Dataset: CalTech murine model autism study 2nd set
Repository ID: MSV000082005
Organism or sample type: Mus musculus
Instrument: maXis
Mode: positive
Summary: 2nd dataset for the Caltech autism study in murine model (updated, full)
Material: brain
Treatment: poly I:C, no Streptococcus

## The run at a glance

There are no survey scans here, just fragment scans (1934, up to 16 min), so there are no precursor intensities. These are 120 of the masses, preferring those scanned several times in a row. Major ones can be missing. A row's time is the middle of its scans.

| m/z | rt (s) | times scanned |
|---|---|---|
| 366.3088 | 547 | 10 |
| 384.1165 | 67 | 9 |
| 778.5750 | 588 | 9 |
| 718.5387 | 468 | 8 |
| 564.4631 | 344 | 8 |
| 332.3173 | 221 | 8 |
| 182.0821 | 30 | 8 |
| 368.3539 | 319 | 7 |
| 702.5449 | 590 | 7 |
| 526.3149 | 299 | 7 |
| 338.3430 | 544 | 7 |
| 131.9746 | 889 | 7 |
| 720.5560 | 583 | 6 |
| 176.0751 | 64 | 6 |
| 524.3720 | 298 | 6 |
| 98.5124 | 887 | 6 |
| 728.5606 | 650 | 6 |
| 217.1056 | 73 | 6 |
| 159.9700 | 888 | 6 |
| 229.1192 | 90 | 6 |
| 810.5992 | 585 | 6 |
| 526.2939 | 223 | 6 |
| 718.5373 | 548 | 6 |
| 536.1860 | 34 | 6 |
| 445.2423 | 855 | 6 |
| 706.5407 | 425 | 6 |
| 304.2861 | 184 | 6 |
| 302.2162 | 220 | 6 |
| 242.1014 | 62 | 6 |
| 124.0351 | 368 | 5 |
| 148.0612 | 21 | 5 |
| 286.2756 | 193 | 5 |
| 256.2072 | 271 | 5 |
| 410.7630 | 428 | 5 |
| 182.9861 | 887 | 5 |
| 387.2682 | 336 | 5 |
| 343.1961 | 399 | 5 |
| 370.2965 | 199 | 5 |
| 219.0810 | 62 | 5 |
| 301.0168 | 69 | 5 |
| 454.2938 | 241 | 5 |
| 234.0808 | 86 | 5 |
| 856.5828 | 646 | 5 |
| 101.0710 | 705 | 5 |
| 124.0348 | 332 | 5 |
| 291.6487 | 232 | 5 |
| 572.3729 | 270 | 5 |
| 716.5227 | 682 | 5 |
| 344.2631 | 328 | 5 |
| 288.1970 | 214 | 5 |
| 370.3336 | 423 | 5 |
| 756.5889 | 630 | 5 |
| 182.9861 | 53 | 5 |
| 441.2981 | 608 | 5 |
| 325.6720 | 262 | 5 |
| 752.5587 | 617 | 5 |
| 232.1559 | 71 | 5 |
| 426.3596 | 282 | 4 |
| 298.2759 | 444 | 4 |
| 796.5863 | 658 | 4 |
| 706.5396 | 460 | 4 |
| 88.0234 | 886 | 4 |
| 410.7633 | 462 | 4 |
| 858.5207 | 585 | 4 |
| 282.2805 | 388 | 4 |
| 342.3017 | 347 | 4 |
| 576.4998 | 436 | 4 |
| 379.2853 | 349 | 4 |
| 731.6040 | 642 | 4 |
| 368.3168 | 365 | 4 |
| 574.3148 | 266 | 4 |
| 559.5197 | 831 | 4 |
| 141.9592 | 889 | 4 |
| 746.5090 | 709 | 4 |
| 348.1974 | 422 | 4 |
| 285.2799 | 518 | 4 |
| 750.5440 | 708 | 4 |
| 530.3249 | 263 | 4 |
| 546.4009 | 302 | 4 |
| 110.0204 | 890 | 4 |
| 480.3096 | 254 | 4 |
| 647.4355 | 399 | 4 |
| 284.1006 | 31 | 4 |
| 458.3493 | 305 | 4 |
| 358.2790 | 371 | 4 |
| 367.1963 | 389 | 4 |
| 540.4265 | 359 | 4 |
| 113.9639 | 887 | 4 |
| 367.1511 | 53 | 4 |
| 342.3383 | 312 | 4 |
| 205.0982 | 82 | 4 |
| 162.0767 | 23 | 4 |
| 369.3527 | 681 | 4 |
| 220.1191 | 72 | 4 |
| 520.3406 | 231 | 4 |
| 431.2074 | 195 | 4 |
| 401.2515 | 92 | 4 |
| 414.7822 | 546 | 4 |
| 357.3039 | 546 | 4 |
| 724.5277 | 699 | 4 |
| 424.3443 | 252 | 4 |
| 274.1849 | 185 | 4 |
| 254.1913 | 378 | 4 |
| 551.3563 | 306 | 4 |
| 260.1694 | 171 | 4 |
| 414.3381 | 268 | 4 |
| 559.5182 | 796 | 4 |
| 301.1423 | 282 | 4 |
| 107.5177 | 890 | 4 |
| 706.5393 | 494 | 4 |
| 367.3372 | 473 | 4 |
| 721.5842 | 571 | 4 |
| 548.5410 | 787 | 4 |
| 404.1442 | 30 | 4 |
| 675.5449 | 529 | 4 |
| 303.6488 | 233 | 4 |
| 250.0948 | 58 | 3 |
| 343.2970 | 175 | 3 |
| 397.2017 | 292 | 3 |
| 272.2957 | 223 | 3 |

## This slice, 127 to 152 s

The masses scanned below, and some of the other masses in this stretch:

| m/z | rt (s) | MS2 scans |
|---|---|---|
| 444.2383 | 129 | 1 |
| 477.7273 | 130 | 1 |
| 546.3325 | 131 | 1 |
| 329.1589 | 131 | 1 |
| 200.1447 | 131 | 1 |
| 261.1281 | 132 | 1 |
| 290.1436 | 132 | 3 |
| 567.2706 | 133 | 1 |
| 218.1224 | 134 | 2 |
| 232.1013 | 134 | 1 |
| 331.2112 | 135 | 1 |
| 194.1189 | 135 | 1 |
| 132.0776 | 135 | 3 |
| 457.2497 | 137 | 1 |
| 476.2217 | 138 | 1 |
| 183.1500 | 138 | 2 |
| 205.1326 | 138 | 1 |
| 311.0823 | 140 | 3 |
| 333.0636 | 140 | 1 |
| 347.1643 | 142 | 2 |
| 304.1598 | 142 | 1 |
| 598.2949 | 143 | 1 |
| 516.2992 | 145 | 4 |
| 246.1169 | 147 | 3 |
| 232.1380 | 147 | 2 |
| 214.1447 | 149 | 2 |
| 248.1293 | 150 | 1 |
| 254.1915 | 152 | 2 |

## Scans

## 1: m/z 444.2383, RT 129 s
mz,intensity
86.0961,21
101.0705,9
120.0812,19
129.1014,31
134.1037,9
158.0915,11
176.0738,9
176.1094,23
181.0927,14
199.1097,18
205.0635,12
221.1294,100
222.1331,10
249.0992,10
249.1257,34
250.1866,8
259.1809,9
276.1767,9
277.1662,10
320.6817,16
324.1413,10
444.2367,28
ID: Small ions: 120.0812 C8H10N+, 101.0705 C4H9N2O+, 86.0961 C5H12N+. No formula scored well. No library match.

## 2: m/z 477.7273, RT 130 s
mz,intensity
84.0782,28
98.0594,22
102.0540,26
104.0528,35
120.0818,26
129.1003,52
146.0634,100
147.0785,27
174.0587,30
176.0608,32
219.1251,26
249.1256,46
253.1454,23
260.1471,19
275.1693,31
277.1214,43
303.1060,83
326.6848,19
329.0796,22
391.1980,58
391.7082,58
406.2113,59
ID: Small ions: 120.0818 C8H10N+. No formula scored well. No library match.

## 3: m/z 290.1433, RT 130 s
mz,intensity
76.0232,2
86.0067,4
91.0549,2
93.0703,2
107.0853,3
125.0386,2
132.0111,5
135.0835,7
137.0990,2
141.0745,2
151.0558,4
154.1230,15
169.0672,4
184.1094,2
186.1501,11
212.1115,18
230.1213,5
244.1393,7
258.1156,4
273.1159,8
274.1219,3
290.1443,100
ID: Ion C13H24NO4S+, likely [M+H]+ of C13H23NO4S; structure open. (p = 0.86). Class: Carboxylic acids and derivatives.
Possible structures for C13H23NO4S [M+H]+ (probability):
COC(=O)CCCCCCCC1NC(C(=O)O)CS1 (in silico) 21%
none of these 79%
Fragment ions:
290.1443 C13H24NO4S+ (precursor)
273.1159 C13H21O4S+
258.1156 C12H20NO3S+
244.1393 C12H22NO2S+
230.1213 C11H20NO2S+
212.1115 C11H18NOS+
186.1501 C10H20NO2+
154.1230 C9H16NO+
151.0558 C12H7+
141.0745 C8H13S+
135.0835 C6H15OS+
132.0111 C4H6NO2S+
107.0853 C8H11+
93.0703 C7H9+
91.0549 C7H7+
86.0067 C3H4NS+

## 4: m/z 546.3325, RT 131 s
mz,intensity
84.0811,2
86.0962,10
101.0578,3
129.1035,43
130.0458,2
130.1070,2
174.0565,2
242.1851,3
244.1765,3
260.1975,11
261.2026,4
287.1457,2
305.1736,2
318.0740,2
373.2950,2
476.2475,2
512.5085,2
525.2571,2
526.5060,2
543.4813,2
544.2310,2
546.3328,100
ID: Small ions: 129.1035 C6H13N2O+, 86.0962 C5H12N+, 84.0811 C5H10N+. No formula scored well. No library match.

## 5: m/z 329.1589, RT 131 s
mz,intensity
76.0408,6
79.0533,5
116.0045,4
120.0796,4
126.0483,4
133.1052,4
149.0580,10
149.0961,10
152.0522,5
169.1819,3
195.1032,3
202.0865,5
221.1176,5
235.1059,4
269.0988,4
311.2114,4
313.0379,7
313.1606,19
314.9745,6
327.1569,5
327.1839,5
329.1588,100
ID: Mass differences fit C6H12O6 to 149.0961. Small ions: 76.0408 C2H6NO2+. No formula scored well. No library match.

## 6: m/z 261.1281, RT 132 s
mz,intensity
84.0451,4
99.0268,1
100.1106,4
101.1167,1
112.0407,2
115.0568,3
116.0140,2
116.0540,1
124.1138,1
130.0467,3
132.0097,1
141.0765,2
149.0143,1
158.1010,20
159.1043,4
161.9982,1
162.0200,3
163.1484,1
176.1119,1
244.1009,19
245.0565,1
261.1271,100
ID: [M+H]+ of C11H20N2O3S; a weak lead is 2-[(2-pentyl-1,3-thiazolidine-4-carbonyl)amino]acetic acid, CCCCCC1NC(C(=O)NCC(=O)O)CS1 or something close to it. (p = 0.51).
Possible structures for C11H20N2O3S [M+H]+ (probability):
2-[(2-pentyl-1,3-thiazolidine-4-carbonyl)amino]acetic acid, CCCCCC1NC(C(=O)NCC(=O)O)CS1 48%
none of these 52%
Fragment ions:
261.1271 C11H21N2O3S+ (precursor)
244.1009 C11H18NO3S+
176.1119 C8H18NOS+
158.1010 C8H16NS+
124.1138 C8H14N+
116.0540 C5H10NS+
112.0407 C5H6NO2+
99.0268 C5H7S+
84.0451 C4H6NO+

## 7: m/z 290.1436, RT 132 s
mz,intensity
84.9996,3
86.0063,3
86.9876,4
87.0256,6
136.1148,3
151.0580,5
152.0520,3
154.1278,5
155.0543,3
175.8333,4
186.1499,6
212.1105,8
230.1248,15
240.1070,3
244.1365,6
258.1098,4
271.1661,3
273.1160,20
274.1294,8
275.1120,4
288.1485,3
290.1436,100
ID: Ion C13H24NO4S+, likely [M+H]+ of C13H23NO4S; structure open. A better scan would help confirm this. (p = 0.84).
Possible structures for C13H23NO4S [M+H]+ (probability):
COC(=O)CCCCCCCC1NC(C(=O)O)CS1 (in silico) 17%
none of these 83%
Fragment ions:
290.1436 C13H24NO4S+ (precursor)
273.1160 C13H21O4S+
244.1365 C12H22NO2S+
240.1070 C12H18NO2S+
212.1105 C11H18NOS+
186.1499 C10H20NO2+
155.0543 C8H11OS+
151.0580 C9H11S+
87.0256 C4H7S+
86.0063 C3H4NS+

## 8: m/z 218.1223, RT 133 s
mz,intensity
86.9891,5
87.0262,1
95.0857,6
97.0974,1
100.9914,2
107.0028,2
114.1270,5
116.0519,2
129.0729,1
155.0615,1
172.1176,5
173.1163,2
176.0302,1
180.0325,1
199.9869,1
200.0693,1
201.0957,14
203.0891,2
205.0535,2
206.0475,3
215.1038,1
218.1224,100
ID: Best ion formula, uncertain: C10H20NO2S+. (p = 0.59).
Fragment ions:
218.1224 C10H20NO2S+ (precursor)
201.0957 C10H17O2S+
129.0729 C7H13S+
95.0857 C7H11+
87.0262 C4H7S+
86.9891 C3H3OS+

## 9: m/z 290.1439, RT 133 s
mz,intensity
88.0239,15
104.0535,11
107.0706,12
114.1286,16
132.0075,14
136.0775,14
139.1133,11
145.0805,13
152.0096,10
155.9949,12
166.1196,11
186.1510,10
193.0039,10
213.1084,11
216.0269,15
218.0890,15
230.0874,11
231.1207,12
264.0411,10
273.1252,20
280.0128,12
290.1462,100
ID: Small ions: 139.1133 C9H15O+, 114.1286 C7H16N+, 107.0706 C4H11O3+. No formula scored well. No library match.

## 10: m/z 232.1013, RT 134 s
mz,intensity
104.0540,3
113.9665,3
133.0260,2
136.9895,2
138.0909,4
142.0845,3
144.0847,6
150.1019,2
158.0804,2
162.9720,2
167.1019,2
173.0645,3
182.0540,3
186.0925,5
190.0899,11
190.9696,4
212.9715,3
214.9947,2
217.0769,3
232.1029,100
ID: Best ion formula, uncertain: C10H18NO3S+. A better scan would help confirm this.

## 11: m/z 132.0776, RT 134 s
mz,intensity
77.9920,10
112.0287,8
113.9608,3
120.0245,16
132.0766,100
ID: Best ion formula, uncertain: C4H10N3O2+.

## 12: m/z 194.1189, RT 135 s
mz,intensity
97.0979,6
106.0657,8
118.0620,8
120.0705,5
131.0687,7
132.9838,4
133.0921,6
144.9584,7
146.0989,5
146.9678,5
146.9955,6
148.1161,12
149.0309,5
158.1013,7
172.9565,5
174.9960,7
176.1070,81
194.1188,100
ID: Ion C11H16NO2+, likely [M+H]+ of C11H15NO2; structure open. (p = 0.79).
Possible structures for C11H15NO2 [M+H]+ (probability):
5,5-dimethyl-1,4,6,7-tetrahydroindole-2-carboxylic acid, CC1(C)CCc2[nH]c(C(=O)O)cc2C1 4%
6-pyridin-3-ylhexanoic acid, O=C(O)CCCCCc1cccnc1 3%
CCNC(CO)C(=O)c1ccccc1 (in silico) 3%
none of these 90%
Fragment ions:
194.1188 C11H16NO2+ (precursor)
176.1070 C11H14NO+
106.0657 C7H8N+

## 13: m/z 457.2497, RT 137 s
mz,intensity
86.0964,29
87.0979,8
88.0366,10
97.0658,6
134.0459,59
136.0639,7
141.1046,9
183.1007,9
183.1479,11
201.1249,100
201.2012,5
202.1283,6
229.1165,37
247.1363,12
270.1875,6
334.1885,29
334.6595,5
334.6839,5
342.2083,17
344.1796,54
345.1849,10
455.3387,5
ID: Small ions: 97.0658 C6H9O+, 86.0964 C5H12N+. No formula scored well. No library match.

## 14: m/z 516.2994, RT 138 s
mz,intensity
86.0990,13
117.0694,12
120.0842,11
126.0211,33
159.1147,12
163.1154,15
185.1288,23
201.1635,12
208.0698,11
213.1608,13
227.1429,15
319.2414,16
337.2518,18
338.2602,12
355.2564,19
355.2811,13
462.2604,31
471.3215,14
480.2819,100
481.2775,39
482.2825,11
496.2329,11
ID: Ion C26H46NO7S+, likely [M+H]+ of C26H45NO7S; structure open. (p = 0.80).
Possible structures for C26H45NO7S [M+H]+ (probability):
CC(CCC(=O)NCCS(=O)(=O)O)C1CCC2C3(O)CCC4CC(O)CCC4(C)C3CC(O)C12C 14%
CC(CCC(=O)NCCS(=O)(=O)O)C1CCC2C3C(O)CC4CC(O)CCC4(C)C3(O)CCC12C 8%
taurohyocholic acid, CC(CCC(=O)NCCS(=O)(=O)O)C1CCC2C3C(O)C(O)C4CC(O)CCC4(C)C3CCC12C 3%
CC(CCC(=O)NCCS(=O)(=O)O)C1CCC2(O)C3C(O)CC4CC(O)CCC4(C)C3CCC12C 3%
none of these 72%
Fragment ions:
480.2819 C26H42NO5S+
471.3215 C25H45NO7+•
338.2602 C24H34O+•
337.2518 C24H33O+
319.2414 C24H31+
227.1429 C16H19O+
201.1635 C15H21+
163.1154 C8H19OS+
120.0842 C5H14NS+
117.0694 C9H9+

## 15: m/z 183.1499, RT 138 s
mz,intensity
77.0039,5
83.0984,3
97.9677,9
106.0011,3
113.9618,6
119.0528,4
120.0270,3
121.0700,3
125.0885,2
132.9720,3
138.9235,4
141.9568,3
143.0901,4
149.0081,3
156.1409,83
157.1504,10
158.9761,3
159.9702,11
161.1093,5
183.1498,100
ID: Ion formula C10H19N2O+; adduct and structure open. A better scan would help confirm this.

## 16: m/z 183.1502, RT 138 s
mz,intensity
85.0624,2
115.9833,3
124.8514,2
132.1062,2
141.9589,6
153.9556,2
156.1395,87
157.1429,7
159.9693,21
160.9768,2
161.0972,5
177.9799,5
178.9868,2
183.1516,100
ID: Ion C10H19N2O+, likely [M+H]+ of C10H18N2O; structure open. A better scan would help confirm this. (p = 0.89).
Fragment ions:
183.1516 C10H19N2O+ (precursor)
156.1395 C9H18NO+

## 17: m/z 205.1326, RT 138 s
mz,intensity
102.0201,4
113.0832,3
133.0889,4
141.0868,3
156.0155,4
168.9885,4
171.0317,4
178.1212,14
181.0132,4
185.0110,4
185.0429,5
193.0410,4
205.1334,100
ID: Appears at about the same time as scan 16, and the two masses fit one molecule, C10H18N2O, as [M+H]+ there and [M+Na]+ here. So this ion is probably C10H18N2NaO+.

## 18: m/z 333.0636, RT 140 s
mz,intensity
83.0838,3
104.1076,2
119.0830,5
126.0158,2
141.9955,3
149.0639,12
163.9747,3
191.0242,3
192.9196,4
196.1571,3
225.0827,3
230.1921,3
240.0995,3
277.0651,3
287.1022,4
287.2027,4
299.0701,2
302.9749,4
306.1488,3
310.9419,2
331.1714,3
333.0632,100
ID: Ion formula C12H14N4NaO4S+; adduct and structure open. This ion alone may not settle the call.

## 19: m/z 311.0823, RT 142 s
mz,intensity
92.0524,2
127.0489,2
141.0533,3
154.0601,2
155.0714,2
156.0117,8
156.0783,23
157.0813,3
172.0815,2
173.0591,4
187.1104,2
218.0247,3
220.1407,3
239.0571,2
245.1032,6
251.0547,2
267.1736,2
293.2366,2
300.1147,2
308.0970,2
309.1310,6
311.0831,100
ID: [M+H]+ of C12H14N4O4S; best candidate, uncertain: Sulfadimethoxine, COc1cc(NS(=O)(=O)c2ccc(N)cc2)nc(OC)n1. (p = 0.58).
Possible structures for C12H14N4O4S [M+H]+ (probability):
Sulfadimethoxine, COc1cc(NS(=O)(=O)c2ccc(N)cc2)nc(OC)n1 58%
Sulfadoxine, COc1ncnc(NS(=O)(=O)c2ccc(N)cc2)c1OC 20%
sulphamoprine, COc1cc(OC)nc(NS(=O)(=O)c2ccc(N)cc2)n1 13%
none of these 9%
Fragment ions:
311.0831 C12H15N4O4S+ (precursor)
245.1032 C12H13N4O2+
239.0571 C12H7N4O2+
218.0247 C6H8N3O4S+
173.0591 C9H7N3O+•
156.0783 C6H10N3O2+
156.0117 C6H6NO2S+
155.0714 C8H11O3+
141.0533 C5H7N3O2+•
92.0524 C3H10NS+

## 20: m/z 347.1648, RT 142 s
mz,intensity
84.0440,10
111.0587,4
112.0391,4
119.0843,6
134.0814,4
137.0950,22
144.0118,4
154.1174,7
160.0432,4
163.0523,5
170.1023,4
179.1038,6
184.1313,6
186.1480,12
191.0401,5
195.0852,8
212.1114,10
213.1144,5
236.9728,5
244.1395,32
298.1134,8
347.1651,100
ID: Small ions: 134.0814 C5H12NO3+. No formula scored well. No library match.

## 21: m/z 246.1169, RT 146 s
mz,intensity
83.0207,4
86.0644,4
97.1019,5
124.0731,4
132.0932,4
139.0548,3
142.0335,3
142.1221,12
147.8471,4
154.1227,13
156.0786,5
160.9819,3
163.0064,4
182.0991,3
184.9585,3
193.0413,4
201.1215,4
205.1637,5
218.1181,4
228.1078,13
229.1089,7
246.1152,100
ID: Best ion formula, uncertain: C11H20NO3S+.

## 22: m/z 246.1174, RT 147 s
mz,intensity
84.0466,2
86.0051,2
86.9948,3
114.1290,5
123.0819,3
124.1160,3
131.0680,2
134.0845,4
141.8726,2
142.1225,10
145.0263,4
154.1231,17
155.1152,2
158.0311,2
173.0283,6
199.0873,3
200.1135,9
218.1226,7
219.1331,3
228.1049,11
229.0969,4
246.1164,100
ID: Best ion formula, uncertain: C11H20NO3S+. A better scan would help confirm this. (p = 0.70).
Fragment ions:
246.1164 C11H20NO3S+ (precursor)
228.1049 C11H18NO2S+
218.1226 C10H20NO2S+
173.0283 C7H9O3S+
154.1231 C9H16NO+
142.1225 C8H16NO+
123.0819 C8H11O+
114.1290 C7H16N+
86.0051 C3H4NS+

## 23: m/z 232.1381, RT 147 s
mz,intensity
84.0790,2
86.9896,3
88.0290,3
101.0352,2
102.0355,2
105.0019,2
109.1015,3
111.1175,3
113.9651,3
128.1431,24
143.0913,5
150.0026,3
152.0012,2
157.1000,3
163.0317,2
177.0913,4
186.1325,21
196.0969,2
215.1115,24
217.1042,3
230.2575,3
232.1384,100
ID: Best ion formula, uncertain: C11H22NO2S+. This spectrum alone may not be enough to confirm it. (p = 0.67).
Possible structures for C11H21NO2S [M+H]+ (probability):
2-heptyl-1,3-thiazolidine-4-carboxylic acid, CCCCCCCC1NC(C(=O)O)CS1 30%
none of these 70%
Fragment ions:
232.1384 C11H22NO2S+ (precursor)
215.1115 C11H19O2S+
186.1325 C10H20NS+
128.1431 C8H18N+
111.1175 C8H15+
109.1015 C8H13+
105.0019 C3H5O2S+
86.9896 C3H3OS+

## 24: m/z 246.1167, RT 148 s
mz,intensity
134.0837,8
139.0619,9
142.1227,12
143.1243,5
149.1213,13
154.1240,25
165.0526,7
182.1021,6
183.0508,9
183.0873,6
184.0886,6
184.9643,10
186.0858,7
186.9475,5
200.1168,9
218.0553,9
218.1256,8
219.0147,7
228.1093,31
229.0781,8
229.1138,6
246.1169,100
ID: Ion formula C11H20NO3S+; adduct and structure open. A better scan would help confirm this.

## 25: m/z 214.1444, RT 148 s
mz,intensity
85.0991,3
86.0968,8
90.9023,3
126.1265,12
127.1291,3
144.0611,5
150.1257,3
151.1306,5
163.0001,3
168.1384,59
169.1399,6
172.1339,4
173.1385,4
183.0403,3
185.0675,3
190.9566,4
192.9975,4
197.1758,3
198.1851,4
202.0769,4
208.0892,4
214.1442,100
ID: Ion C11H20NO3+, likely [M+H]+ of C11H19NO3; structure open. (p = 0.81). Class: Carboxylic acids and derivatives.
Fragment ions:
214.1442 C11H20NO3+ (precursor)
172.1339 C9H18NO2+
168.1384 C10H18NO+
86.0968 C5H12N+

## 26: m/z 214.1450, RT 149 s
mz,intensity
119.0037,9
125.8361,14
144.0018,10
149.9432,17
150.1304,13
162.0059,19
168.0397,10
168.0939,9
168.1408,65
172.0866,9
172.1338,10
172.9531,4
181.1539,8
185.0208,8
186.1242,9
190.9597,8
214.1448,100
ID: Best ion formula, uncertain: C11H20NO3+.

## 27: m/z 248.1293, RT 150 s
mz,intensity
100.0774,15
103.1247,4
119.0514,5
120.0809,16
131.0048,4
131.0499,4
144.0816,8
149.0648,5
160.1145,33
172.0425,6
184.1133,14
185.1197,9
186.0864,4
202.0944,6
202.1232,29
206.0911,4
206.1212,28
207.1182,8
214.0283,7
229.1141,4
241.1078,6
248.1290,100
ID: Ion C14H18NO3+, likely [M+H]+ of C14H17NO3; structure open.

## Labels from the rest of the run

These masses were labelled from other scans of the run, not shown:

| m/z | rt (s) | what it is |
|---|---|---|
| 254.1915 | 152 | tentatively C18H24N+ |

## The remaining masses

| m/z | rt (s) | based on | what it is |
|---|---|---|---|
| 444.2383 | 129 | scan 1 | unlabelled |
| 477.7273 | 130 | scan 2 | unlabelled |
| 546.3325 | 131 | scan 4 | unlabelled |
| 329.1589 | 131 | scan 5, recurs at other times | unlabelled (perhaps background, or a peak's tail) |
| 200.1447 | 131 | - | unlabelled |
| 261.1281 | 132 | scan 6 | tentatively 2-[(2-pentyl-1,3-thiazolidine-4-carbonyl)amino]acetic acid or an isomer, C11H20N2O3S [M+H]+ |
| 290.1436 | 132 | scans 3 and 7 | probably C13H23NO4S [M+H]+ |
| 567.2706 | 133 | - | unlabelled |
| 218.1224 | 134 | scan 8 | tentatively C10H20NO2S+ |
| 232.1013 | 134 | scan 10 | tentatively C10H18NO3S+ |
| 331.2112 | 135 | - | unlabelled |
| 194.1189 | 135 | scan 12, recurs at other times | probably C11H15NO2 [M+H]+ (perhaps background, or a peak's tail) |
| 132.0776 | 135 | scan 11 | tentatively C4H10N3O2+ |
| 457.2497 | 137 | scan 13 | unlabelled |
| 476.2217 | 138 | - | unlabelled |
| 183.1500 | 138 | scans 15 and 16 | probably C10H18N2O [M+H]+ |
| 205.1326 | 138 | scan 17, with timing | probably [M+Na]+ of the molecule that gives 183.1500 (C10H18N2O) |
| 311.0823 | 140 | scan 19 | tentatively Sulfadimethoxine, C12H14N4O4S [M+H]+, often an added standard |
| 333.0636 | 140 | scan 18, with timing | probably [M+Na]+ of the molecule that gives 311.0823 (tentatively Sulfadimethoxine), often an added standard |
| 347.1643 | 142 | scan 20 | unlabelled |
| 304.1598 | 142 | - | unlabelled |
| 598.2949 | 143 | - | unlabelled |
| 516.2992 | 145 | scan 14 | probably C26H45NO7S [M+H]+ |
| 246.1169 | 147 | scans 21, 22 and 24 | tentatively C11H20NO3S+ |
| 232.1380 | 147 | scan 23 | tentatively C11H22NO2S+ |
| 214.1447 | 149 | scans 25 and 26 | probably C11H19NO3 [M+H]+ |
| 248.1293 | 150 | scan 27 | probably C14H17NO3 [M+H]+ |

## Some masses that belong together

- At 138 s, 2 masses probably come from one molecule, C10H18N2O: 183.1500 [M+H]+ and 205.1326 [M+Na]+.
- At 140 s, 2 masses probably come from one molecule, tentatively Sulfadimethoxine (C12H14N4O4S), often an added standard: 311.0823 [M+H]+ and 333.0636 [M+Na]+.